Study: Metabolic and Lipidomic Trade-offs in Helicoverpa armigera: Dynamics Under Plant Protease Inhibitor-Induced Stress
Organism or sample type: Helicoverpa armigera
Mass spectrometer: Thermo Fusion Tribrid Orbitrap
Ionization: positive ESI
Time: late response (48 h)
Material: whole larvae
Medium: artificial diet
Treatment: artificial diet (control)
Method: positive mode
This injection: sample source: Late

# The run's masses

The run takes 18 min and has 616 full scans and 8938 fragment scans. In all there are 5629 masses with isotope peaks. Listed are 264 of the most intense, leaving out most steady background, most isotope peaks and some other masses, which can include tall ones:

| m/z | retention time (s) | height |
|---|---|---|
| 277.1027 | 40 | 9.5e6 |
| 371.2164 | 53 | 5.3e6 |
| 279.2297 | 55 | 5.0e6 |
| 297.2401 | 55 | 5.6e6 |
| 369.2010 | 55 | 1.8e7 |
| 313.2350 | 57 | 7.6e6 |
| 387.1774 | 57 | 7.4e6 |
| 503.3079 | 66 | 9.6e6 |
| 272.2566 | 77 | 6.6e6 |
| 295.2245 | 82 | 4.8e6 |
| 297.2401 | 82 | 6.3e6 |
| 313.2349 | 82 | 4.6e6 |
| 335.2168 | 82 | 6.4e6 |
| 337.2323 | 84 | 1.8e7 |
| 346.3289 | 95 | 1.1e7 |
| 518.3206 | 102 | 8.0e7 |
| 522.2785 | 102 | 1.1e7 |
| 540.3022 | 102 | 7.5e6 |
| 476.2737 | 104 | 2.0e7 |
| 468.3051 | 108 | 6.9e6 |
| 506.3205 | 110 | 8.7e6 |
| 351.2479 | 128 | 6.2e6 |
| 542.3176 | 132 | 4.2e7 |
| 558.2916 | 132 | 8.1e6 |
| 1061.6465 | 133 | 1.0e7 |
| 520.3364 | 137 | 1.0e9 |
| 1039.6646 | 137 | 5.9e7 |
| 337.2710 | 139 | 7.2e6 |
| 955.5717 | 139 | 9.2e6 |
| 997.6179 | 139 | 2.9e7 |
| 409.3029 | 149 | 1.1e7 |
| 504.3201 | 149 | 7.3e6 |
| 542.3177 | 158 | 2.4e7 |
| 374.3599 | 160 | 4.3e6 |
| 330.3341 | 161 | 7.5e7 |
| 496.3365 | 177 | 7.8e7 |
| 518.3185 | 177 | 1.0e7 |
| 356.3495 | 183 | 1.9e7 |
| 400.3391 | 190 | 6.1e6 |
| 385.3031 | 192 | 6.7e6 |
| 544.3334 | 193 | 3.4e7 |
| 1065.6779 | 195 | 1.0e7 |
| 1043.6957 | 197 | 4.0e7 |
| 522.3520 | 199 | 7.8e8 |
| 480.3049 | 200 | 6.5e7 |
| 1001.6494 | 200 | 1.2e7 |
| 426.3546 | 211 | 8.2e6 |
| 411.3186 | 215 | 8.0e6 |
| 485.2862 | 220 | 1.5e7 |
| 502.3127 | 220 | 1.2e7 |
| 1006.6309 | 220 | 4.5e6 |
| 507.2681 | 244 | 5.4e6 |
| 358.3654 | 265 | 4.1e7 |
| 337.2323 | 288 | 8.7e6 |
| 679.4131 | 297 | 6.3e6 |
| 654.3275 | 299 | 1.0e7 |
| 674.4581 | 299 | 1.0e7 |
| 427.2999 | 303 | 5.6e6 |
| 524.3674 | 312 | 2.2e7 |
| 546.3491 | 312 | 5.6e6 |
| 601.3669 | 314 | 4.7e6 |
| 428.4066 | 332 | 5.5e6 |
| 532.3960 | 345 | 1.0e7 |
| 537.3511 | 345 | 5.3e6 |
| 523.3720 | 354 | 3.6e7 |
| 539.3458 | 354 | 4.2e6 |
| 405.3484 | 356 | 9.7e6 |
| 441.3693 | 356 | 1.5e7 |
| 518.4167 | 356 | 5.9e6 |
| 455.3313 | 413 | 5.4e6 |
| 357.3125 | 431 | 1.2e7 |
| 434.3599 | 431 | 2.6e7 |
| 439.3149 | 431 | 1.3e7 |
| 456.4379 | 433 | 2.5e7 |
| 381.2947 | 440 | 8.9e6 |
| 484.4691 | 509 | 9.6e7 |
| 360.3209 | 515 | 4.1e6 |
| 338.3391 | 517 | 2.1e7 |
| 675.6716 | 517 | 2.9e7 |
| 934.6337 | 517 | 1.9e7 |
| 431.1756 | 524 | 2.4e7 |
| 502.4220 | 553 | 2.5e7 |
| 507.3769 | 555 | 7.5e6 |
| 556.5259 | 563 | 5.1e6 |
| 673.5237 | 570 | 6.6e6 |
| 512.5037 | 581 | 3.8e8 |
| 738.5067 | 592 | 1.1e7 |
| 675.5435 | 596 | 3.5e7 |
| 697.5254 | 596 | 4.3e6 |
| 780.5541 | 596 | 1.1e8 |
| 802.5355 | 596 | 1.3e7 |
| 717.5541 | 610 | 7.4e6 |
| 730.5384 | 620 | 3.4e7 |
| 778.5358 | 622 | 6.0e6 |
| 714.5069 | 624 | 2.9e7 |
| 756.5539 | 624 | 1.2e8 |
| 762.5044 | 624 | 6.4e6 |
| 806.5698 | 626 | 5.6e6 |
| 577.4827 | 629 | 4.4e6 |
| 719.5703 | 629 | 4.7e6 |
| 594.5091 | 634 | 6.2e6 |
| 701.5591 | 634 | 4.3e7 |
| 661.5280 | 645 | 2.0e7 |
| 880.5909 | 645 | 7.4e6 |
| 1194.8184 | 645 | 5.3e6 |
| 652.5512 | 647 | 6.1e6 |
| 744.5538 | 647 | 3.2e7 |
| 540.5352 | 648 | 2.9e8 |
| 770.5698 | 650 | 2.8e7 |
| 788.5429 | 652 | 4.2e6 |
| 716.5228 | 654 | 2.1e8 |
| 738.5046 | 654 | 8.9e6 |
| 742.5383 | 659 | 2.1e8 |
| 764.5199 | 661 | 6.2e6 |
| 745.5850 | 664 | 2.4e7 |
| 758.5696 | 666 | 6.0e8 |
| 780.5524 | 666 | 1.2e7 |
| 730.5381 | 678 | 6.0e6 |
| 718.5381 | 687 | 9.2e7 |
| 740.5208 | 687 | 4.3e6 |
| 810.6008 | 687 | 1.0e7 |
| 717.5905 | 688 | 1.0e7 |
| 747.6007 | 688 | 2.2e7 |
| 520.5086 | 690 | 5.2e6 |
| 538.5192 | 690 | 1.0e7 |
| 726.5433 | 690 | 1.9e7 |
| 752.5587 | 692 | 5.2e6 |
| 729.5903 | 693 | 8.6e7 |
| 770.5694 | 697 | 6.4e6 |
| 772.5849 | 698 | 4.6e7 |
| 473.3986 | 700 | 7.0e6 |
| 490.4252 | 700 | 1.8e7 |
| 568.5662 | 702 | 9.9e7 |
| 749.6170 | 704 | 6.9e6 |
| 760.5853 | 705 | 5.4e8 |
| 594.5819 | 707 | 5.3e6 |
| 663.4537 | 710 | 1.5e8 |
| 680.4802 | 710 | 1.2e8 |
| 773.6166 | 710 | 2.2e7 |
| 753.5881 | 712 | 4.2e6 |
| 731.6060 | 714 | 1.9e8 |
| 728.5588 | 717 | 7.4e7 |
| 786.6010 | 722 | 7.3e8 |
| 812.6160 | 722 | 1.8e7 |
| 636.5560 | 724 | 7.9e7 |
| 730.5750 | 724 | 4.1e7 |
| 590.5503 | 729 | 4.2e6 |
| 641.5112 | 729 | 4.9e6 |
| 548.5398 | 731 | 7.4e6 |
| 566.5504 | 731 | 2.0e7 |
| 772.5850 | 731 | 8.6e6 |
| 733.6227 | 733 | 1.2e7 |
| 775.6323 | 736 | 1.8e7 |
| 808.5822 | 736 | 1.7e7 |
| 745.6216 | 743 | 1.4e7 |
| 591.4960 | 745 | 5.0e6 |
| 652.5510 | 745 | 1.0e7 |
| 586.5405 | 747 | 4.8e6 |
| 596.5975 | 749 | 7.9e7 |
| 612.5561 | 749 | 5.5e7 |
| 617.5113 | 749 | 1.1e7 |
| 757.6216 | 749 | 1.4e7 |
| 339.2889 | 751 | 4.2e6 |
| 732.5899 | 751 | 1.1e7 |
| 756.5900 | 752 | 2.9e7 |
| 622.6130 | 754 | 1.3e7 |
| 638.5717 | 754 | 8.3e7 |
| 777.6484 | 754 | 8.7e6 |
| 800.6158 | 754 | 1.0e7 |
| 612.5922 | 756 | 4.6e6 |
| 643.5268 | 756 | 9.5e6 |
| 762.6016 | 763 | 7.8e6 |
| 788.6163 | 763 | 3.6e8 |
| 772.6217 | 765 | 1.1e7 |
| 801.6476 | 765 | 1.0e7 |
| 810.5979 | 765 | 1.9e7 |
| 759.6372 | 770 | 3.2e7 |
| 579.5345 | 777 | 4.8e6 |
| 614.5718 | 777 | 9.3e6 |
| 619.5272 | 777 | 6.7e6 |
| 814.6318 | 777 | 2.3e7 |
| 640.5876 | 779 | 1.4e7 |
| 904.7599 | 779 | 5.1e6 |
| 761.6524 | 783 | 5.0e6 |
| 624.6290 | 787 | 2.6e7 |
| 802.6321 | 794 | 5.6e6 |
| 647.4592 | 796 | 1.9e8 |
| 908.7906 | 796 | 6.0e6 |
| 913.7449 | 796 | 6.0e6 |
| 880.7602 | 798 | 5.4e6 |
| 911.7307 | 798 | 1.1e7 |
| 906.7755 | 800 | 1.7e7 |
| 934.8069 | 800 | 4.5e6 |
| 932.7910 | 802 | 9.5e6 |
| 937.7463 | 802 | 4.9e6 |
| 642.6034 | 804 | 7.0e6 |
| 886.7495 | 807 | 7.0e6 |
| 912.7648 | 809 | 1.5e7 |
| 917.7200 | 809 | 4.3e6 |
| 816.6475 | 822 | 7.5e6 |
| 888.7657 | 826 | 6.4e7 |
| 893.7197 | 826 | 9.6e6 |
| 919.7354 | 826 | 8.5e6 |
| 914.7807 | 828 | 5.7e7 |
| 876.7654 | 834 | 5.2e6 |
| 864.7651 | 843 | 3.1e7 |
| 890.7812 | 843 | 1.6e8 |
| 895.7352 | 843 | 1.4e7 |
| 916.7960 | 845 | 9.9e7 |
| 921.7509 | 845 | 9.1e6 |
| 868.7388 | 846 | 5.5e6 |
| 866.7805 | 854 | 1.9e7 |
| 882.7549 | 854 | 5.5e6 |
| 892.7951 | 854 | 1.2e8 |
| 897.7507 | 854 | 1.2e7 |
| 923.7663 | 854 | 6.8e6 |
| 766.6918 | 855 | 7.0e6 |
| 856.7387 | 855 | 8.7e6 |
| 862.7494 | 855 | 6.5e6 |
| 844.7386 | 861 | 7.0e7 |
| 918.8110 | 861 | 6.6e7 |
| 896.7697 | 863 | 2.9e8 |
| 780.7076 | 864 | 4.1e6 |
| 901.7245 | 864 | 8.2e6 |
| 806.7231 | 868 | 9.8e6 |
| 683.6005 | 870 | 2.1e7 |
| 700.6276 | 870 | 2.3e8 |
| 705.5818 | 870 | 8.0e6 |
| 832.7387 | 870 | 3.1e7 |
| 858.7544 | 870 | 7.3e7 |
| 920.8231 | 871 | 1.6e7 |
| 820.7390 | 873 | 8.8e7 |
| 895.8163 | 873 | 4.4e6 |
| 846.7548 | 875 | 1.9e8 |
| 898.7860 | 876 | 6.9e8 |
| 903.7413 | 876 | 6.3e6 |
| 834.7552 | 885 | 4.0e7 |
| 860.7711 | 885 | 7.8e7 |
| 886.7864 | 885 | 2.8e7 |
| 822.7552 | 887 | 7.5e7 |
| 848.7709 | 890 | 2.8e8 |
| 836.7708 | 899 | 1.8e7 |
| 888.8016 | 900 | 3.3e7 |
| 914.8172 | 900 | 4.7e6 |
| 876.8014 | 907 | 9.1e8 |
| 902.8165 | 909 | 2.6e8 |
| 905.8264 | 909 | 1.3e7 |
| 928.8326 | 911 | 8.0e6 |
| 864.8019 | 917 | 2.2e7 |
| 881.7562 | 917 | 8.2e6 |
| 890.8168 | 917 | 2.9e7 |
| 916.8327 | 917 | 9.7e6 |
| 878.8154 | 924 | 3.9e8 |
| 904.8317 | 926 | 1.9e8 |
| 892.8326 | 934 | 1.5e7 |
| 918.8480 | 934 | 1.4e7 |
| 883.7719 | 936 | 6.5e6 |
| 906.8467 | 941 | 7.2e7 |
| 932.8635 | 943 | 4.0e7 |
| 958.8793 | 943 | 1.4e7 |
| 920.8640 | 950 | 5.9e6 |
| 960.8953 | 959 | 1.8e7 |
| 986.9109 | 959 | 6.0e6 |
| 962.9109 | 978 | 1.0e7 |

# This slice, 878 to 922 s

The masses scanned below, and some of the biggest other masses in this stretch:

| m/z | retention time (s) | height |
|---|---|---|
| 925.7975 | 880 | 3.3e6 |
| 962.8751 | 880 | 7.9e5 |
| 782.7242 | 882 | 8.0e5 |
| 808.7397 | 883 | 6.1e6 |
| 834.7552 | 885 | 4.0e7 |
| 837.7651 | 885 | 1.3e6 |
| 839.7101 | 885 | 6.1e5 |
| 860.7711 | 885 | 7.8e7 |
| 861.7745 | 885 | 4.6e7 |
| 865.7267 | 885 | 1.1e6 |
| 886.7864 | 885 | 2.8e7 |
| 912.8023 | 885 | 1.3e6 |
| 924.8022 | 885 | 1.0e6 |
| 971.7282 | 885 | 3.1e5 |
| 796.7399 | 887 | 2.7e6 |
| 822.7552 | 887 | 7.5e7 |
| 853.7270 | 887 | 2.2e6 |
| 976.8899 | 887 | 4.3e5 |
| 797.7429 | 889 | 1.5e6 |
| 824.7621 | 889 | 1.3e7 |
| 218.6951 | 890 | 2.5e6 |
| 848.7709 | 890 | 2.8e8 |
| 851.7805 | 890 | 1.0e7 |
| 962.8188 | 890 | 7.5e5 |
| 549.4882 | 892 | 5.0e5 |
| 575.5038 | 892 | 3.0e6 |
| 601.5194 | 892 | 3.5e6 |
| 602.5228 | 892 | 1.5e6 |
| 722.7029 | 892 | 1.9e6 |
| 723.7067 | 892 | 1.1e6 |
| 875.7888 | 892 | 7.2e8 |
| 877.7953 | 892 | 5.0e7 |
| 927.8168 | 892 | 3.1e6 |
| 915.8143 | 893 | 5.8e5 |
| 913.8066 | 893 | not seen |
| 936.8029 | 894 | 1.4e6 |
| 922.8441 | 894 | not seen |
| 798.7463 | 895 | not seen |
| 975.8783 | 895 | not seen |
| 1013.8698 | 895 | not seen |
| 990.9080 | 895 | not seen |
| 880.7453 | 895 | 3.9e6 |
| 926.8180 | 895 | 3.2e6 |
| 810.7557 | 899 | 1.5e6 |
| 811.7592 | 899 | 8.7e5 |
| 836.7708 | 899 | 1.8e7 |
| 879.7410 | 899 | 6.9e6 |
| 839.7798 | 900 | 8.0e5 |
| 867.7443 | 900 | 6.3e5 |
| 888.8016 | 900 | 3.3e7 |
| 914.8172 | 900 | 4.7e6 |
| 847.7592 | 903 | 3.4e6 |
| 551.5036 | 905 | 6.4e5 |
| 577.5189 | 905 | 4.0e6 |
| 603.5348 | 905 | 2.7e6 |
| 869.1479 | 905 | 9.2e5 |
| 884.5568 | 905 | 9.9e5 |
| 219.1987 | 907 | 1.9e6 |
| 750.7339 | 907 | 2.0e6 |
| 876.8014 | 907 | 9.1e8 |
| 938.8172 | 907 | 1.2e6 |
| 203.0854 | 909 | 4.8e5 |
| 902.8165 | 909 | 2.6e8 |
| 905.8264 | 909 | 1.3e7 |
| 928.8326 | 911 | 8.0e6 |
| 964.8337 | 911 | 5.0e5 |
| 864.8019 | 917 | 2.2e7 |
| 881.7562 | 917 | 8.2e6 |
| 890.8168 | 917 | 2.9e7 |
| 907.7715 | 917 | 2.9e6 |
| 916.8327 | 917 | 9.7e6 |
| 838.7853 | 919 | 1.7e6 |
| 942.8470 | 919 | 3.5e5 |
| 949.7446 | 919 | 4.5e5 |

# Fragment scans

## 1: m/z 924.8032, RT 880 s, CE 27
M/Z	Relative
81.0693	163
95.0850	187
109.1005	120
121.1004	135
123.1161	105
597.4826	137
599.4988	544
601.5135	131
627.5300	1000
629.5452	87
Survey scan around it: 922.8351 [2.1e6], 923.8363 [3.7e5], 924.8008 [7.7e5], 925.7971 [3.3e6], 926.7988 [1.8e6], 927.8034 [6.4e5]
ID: triacylglycerol; TG 56:6; C59H102O6; [M+NH4]+.
Assigned peaks: 629.5452: C41H73O4+; 627.5300: C41H71O4+; 601.5135: C39H69O4+; 599.4988: C39H67O4+; 597.4826: C39H65O4+; 123.1161: C9H15+; 121.1004: C9H13+; 109.1005: C8H13+; 95.0850: C7H11+; 81.0693: C6H9+

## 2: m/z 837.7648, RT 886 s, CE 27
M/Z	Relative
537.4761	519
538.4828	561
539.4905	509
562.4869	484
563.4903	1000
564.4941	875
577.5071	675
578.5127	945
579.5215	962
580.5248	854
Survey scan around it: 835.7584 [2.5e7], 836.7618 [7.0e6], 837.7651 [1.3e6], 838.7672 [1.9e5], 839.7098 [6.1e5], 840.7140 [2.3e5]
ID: Ion formula C51H101N2O6+; adduct and structure open. Another ion of the same compound would help confirm this.
Assigned peaks: 580.5248: C36H70NO4+; 578.5127: C36H68NO4+; 577.5071: C32H69N2O6+; 564.4941: C35H66NO4+; 538.4828: C33H64NO4+

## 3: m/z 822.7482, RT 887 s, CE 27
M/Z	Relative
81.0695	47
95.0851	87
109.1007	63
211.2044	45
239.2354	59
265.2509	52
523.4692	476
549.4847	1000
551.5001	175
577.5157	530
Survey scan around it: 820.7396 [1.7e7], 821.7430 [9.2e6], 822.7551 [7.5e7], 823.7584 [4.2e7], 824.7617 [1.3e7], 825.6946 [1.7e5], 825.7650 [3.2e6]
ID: Likely formula C51H96O6 ([M+NH4]+, ion C51H100NO6+).
Assigned peaks: 577.5157: C37H69O4+; 551.5001: C35H67O4+; 549.4847: C35H65O4+; 523.4692: C33H63O4+; 265.2509: C18H33O+; 239.2354: C16H31O+; 211.2044: C14H27O+; 109.1007: C8H13+; 95.0851: C7H11+; 81.0695: C6H9+

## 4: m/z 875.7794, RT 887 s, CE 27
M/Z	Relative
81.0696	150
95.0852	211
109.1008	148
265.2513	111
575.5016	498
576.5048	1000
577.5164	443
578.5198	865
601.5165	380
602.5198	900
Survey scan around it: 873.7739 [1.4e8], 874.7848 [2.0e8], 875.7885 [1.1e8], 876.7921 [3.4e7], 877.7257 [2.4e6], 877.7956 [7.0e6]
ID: Ion formula C54H103N2O6+; adduct and structure open. Another ion of the same compound would help confirm this.
Assigned peaks: 601.5165: C39H69O4+; 575.5016: C37H67O4+; 265.2513: C18H33O+; 109.1008: C8H13+; 95.0852: C7H11+; 81.0696: C6H9+

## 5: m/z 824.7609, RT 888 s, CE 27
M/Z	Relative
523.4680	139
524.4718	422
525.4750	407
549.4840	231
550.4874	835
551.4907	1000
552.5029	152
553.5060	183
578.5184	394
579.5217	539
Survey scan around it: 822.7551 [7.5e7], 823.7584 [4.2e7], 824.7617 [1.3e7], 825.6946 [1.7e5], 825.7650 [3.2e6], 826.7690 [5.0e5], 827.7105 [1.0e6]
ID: Tentative composition C51H100NO6+. The selected precursor is its M+2 isotope peak.

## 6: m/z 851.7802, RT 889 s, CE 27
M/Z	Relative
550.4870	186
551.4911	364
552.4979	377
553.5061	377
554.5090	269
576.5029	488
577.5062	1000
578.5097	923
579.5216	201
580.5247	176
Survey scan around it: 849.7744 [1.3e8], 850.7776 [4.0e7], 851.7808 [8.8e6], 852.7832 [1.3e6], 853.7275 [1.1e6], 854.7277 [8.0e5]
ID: Tentative composition C52H103N2O6+. Another ion of the same compound would help confirm this.
Assigned peaks: 580.5247: C36H70NO4+; 578.5097: C36H68NO4+; 554.5090: C34H68NO4+; 552.4979: C34H66NO4+

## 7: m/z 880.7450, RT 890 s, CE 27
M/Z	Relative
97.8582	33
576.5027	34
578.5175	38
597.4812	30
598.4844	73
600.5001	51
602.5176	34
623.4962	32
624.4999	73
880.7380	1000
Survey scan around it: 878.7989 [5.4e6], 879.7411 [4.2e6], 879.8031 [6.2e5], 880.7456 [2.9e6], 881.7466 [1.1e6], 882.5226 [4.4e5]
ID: Tentative composition C55H100NaO6+.

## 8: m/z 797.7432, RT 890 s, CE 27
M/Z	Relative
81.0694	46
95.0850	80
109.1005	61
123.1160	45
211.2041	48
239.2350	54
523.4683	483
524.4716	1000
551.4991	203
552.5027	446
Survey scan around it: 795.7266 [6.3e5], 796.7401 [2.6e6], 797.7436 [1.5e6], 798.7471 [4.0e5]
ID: Tentative composition C49H98NO6+. The selected precursor is its M+1 isotope peak.

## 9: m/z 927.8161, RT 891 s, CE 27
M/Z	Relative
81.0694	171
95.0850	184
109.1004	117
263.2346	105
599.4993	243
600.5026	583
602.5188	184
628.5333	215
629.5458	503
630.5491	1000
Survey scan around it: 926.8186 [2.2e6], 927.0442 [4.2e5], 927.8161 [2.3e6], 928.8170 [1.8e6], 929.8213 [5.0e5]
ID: Tentative composition C59H108NO6+.

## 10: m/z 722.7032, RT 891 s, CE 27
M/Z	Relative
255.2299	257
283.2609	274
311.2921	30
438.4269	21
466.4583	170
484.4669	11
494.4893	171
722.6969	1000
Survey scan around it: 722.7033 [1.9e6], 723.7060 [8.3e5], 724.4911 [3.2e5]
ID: Tentative composition C46H92NO4+.
Assigned peaks: 722.6969: C46H92NO4+ (precursor); 494.4893: C32H64NO2+; 484.4669: C30H62NO3+; 466.4583: C30H60NO2+; 438.4269: C28H56NO2+; 311.2921: C20H39O2+; 283.2609: C18H35O2+; 255.2299: C16H31O2+

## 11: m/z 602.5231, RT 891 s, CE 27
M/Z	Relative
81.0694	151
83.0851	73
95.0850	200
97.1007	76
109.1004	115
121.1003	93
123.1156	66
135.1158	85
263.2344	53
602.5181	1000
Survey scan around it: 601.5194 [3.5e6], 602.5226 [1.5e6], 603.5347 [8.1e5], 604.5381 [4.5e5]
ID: Low-mass fragments fit 135.1158 C10H15+, 121.1003 C9H13+, 109.1004 C8H13+, 97.1007 C7H13+, 95.0850 C7H11+, 83.0851 C6H11+, 81.0694 C6H9+.

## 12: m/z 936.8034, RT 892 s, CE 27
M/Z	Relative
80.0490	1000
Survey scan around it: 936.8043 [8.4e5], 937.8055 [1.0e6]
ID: Tentative composition C60H106NO6+. This scan alone may not settle the call.

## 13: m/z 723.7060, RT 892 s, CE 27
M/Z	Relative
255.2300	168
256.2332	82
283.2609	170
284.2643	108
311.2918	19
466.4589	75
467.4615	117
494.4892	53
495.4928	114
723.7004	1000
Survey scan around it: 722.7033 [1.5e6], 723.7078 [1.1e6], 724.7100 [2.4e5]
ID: Ranked ion formulas (unconfirmed): C50H91O2+ 0.25.

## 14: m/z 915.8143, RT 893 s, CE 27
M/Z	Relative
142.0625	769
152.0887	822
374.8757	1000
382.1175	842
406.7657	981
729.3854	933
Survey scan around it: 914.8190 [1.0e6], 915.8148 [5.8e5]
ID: Tentative composition C58H108NO6+. The selected precursor is its M+1 isotope peak.

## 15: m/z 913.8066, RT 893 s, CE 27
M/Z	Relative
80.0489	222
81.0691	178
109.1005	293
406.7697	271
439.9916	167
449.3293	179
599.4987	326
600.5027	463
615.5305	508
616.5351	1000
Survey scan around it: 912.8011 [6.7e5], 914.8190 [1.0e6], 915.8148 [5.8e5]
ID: Tentative composition C58H106NO6+. The selected precursor is its M+1 isotope peak.

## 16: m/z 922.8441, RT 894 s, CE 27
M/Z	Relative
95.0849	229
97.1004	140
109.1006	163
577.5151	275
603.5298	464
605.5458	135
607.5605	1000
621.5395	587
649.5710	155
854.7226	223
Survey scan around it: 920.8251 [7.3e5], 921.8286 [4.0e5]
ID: Low-mass fragments fit 109.1006 C8H13+, 97.1004 C7H13+, 95.0849 C7H11+. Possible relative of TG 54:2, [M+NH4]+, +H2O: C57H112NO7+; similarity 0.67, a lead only.

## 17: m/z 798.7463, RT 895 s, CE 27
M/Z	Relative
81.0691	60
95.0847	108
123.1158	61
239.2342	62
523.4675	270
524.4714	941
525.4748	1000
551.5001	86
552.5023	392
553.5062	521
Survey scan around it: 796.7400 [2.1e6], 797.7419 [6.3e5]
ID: Low-mass fragments fit 123.1158 C9H15+, 95.0847 C7H11+, 81.0691 C6H9+.

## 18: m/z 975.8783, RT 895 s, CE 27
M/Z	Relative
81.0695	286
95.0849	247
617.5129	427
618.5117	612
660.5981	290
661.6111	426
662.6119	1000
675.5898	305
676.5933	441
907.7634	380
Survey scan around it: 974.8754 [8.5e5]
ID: Low-mass fragments fit 95.0849 C7H11+, 81.0695 C6H9+.

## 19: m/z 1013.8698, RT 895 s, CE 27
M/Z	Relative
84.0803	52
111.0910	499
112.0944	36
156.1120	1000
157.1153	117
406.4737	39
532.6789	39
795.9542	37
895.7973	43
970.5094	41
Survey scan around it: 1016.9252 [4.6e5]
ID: Low-mass fragments fit 111.0910 C6H11N2+, 84.0803 C5H10N+.

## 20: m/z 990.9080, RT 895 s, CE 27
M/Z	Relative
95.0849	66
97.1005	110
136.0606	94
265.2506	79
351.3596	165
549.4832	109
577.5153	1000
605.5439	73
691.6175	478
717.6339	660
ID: Tentative composition C62H120NO7+.
Assigned peaks: 717.6339: C46H85O5+; 691.6175: C44H83O5+; 605.5439: C39H73O4+; 577.5153: C37H69O4+; 549.4832: C35H65O4+; 351.3596: C24H47O+; 265.2506: C18H33O+; 97.1005: C7H13+; 95.0849: C7H11+

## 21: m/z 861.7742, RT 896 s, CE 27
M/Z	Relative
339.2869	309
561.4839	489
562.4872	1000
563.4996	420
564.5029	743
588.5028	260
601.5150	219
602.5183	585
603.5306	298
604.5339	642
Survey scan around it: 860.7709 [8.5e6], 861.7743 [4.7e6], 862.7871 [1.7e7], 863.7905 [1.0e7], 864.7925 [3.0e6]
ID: Tentative composition C54H102NO6+.

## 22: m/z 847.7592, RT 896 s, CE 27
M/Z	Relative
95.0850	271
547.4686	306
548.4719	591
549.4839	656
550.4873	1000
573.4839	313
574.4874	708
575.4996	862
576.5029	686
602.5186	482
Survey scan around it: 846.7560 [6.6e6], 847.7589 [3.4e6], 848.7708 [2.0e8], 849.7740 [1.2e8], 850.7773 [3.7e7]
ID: Tentative composition C53H100NO6+.

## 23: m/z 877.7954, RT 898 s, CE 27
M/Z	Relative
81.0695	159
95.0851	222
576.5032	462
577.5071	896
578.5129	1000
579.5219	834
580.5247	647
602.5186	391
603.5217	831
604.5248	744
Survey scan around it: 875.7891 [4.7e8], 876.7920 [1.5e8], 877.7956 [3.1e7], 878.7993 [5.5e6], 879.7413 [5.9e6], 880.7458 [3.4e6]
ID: Ion formula C54H105N2O6+; adduct and structure open. Another ion of the same compound would help confirm this.
Assigned peaks: 604.5248: C38H70NO4+; 603.5217: C34H71N2O6+; 580.5247: C36H70NO4+; 578.5129: C36H68NO4+; 577.5071: C32H69N2O6+; 95.0851: C7H11+; 81.0695: C6H9+

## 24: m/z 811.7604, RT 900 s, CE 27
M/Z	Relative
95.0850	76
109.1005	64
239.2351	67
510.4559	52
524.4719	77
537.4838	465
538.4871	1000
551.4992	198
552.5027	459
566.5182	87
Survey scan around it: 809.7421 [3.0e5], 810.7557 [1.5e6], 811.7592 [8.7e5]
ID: Tentative composition C50H100NO6+. The selected precursor is its M+1 isotope peak.

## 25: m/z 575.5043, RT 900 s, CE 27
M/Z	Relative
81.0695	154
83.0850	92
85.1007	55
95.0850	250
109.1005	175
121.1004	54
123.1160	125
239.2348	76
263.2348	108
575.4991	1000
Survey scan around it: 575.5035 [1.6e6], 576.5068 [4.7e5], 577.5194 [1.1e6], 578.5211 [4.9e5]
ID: Likely formula C37H68O5 ([M+H-H2O]+, ion C37H67O4+). This scan alone may not settle the call.
Assigned peaks: 575.4991: C37H67O4+ (precursor); 263.2348: C18H31O+; 239.2348: C16H31O+; 123.1160: C9H15+; 121.1004: C9H13+; 109.1005: C8H13+; 95.0850: C7H11+; 85.1007: C6H13+; 83.0850: C6H11+; 81.0695: C6H9+

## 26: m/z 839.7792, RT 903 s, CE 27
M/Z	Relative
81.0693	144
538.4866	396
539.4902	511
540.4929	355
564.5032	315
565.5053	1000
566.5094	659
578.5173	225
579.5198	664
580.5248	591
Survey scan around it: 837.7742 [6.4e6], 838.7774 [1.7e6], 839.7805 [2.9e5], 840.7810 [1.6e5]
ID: Ion formula C51H103N2O6+; adduct and structure open. Another ion of the same compound would help confirm this.
Assigned peaks: 580.5248: C36H70NO4+; 566.5094: C35H68NO4+; 540.4929: C33H66NO4+; 81.0693: C6H9+

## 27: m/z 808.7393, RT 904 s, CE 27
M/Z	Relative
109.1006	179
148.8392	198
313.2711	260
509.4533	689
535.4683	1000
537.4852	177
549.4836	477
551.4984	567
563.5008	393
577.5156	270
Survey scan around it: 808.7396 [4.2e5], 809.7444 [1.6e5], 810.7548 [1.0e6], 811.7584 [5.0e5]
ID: Level 3: TG 47:1 | C50H94O6 | [M+NH4]+. Sum composition; the individual chains are not resolved.
Assigned peaks: 577.5156: C37H69O4+; 563.5008: C36H67O4+; 551.4984: C35H67O4+; 549.4836: C35H65O4+; 537.4852: C34H65O4+; 535.4683: C34H63O4+; 509.4533: C32H61O4+; 313.2711: C19H37O3+; 109.1006: C8H13+

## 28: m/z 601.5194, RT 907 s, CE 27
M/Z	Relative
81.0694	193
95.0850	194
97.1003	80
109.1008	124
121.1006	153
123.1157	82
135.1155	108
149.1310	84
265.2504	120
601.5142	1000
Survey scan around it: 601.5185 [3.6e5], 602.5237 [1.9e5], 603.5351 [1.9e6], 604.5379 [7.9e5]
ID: Likely formula C39H70O5 ([M+H-H2O]+, ion C39H69O4+).
Assigned peaks: 601.5142: C39H69O4+ (precursor); 265.2504: C18H33O+; 149.1310: C11H17+; 135.1155: C10H15+; 123.1157: C9H15+; 121.1006: C9H13+; 109.1008: C8H13+; 97.1003: C7H13+; 95.0850: C7H11+; 81.0694: C6H9+

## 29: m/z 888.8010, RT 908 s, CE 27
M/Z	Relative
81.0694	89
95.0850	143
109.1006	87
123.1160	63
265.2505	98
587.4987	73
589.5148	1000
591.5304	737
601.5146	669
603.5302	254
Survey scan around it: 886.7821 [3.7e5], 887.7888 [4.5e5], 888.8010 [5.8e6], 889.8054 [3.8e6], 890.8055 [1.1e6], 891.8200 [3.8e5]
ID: [M+NH4]+ of TG 53:3, C56H102O6 (rule-based lipid annotation). Sum composition; the individual chains are not resolved.
Assigned peaks: 603.5302: C39H71O4+; 601.5146: C39H69O4+; 591.5304: C38H71O4+; 589.5148: C38H69O4+; 587.4987: C38H67O4+; 265.2505: C18H33O+; 123.1160: C9H15+; 109.1006: C8H13+; 95.0850: C7H11+; 81.0694: C6H9+

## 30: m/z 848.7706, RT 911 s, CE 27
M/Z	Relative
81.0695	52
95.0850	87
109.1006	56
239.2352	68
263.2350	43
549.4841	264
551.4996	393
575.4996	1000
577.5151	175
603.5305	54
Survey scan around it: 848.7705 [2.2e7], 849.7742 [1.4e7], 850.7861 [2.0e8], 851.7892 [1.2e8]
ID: [M+NH4]+ of TG 50:2, C53H98O6 (rule-based lipid annotation).
Assigned peaks: 603.5305: C39H71O4+; 577.5151: C37H69O4+; 575.4996: C37H67O4+; 551.4996: C35H67O4+; 549.4841: C35H65O4+; 263.2350: C18H31O+; 239.2352: C16H31O+; 109.1006: C8H13+; 95.0850: C7H11+; 81.0695: C6H9+

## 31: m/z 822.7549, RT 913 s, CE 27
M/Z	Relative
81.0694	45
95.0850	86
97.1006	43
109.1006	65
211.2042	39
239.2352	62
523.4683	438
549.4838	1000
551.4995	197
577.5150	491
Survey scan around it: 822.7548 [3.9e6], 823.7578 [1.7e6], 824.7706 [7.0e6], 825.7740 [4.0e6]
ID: triacylglycerol; TG 48:1; C51H96O6; [M+NH4]+.
Assigned peaks: 577.5150: C37H69O4+; 551.4995: C35H67O4+; 549.4838: C35H65O4+; 523.4683: C33H63O4+; 239.2352: C16H31O+; 109.1006: C8H13+; 97.1006: C7H13+; 95.0850: C7H11+; 81.0694: C6H9+

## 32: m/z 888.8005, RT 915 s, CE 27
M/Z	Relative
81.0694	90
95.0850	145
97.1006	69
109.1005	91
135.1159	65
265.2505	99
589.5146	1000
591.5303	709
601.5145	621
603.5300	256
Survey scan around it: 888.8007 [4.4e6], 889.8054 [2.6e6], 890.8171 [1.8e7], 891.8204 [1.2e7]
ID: [M+NH4]+ of TG 53:3, C56H102O6 (rule-based lipid annotation). Sum composition; the individual chains are not resolved.
Assigned peaks: 603.5300: C39H71O4+; 601.5145: C39H69O4+; 591.5303: C38H71O4+; 589.5146: C38H69O4+; 265.2505: C18H33O+; 135.1159: C10H15+; 109.1005: C8H13+; 97.1006: C7H13+; 95.0850: C7H11+; 81.0694: C6H9+

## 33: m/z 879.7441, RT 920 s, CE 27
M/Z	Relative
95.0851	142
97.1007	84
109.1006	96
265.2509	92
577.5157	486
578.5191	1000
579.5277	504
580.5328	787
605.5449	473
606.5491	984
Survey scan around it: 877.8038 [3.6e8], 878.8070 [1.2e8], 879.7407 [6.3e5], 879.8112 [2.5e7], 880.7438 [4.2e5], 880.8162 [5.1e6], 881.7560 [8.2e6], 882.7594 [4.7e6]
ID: Low-mass fragments fit 109.1006 C8H13+, 97.1007 C7H13+, 95.0851 C7H11+. The spectrum may be mixed.

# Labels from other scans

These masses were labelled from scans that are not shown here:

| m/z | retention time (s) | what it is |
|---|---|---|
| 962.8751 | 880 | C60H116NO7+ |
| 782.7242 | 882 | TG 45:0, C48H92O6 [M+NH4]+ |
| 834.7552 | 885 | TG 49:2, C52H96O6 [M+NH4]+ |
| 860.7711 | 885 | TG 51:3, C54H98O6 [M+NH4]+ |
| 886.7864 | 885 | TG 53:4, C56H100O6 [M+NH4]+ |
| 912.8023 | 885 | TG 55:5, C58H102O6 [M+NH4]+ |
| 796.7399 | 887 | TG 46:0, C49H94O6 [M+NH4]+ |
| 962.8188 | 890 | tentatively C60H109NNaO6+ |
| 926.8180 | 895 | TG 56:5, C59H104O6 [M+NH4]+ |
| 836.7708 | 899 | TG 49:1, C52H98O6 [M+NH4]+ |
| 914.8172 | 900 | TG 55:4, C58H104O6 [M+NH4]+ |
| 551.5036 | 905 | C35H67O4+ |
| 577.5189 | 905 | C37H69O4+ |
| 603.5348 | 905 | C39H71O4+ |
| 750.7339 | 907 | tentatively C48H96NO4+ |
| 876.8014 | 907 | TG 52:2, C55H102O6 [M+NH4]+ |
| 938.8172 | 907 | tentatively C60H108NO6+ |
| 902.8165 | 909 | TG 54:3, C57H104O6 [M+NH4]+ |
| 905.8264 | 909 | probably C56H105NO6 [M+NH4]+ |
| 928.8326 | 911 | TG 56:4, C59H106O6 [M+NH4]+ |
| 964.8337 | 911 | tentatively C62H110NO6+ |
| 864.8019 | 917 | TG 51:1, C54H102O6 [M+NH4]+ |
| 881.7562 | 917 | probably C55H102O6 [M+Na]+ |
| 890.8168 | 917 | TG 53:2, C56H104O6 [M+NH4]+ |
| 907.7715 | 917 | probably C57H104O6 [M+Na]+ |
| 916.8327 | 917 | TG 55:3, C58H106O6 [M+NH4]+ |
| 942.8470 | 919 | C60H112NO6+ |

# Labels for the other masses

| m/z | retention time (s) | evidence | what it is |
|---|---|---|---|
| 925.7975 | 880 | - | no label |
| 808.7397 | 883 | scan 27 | TG 47:1, C50H94O6 [M+NH4]+ |
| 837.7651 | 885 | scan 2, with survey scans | probably an isotope peak of 834.7552, and not the ion that its scan alone suggests |
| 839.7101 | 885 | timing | probably [M+Na]+ of the molecule that gives 834.7552 (TG 49:2) |
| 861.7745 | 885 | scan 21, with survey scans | probably an isotope peak of 860.7711 |
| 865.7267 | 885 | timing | probably [M+Na]+ of the molecule that gives 860.7711 (TG 51:3) |
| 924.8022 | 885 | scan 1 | TG 56:6, C59H102O6 [M+NH4]+ |
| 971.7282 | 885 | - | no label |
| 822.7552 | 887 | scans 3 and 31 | TG 48:1, C51H96O6 [M+NH4]+ |
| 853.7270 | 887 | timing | probably [M+Na]+ of the molecule that gives 848.7709 (TG 50:2) |
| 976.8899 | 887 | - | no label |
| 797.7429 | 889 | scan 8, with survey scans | probably an isotope peak of 796.7399 |
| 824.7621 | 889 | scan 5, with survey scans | probably an isotope peak of 822.7552 |
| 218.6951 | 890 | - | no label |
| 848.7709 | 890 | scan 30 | TG 50:2, C53H98O6 [M+NH4]+ |
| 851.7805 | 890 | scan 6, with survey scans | probably an isotope peak of 848.7709, and not the ion that its scan alone suggests |
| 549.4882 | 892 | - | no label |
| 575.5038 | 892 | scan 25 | probably C37H68O5 [M+H-H2O]+ |
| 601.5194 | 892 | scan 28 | probably C39H70O5 [M+H-H2O]+ |
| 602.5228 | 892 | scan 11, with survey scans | probably an isotope peak of 601.5194 |
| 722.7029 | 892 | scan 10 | tentatively C46H92NO4+ |
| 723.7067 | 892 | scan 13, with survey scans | probably an isotope peak of 722.7029 |
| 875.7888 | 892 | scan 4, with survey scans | probably an isotope peak of 874.7866, and not the ion that its scan alone suggests |
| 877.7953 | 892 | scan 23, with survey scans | probably an isotope peak of 874.7866, and not the ion that its scan alone suggests |
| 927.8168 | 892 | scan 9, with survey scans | probably an isotope peak of 926.8180 |
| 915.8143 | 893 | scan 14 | perhaps an isotope peak of C58H108NO6+ |
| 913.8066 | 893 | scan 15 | perhaps an isotope peak of C58H106NO6+ (not in the survey scan, so doubtful) |
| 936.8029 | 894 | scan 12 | tentatively C60H106NO6+ |
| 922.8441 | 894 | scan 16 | no label |
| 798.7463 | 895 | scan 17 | no label |
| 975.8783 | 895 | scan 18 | no label |
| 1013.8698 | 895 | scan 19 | no label |
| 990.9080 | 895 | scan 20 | tentatively C62H120NO7+ (not in the survey scan, so doubtful) |
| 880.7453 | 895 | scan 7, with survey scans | probably an isotope peak of 879.7410 |
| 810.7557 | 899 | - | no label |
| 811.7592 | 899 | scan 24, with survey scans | probably an isotope peak of 810.7557 |
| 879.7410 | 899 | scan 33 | no label |
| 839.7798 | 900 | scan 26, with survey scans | probably an isotope peak of 836.7708, and not the ion that its scan alone suggests |
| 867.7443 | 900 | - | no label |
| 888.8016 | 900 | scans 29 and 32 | TG 53:3, C56H102O6 [M+NH4]+ |
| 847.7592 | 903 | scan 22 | perhaps an isotope peak of C53H100NO6+ |
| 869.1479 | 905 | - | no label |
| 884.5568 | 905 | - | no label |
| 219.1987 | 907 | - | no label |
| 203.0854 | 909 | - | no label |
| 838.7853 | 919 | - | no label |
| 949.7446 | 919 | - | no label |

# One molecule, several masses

- At 885 s, 2 masses probably come from one molecule, TG 51:3 (C54H98O6): 860.7711 [M+NH4]+ and 865.7267 [M+Na]+.
- At 885 s, 2 masses probably come from one molecule, TG 49:2 (C52H96O6): 834.7552 [M+NH4]+ and 839.7101 [M+Na]+.
- At 890 s, 2 masses probably come from one molecule, TG 50:2 (C53H98O6): 848.7709 [M+NH4]+ and 853.7270 [M+Na]+.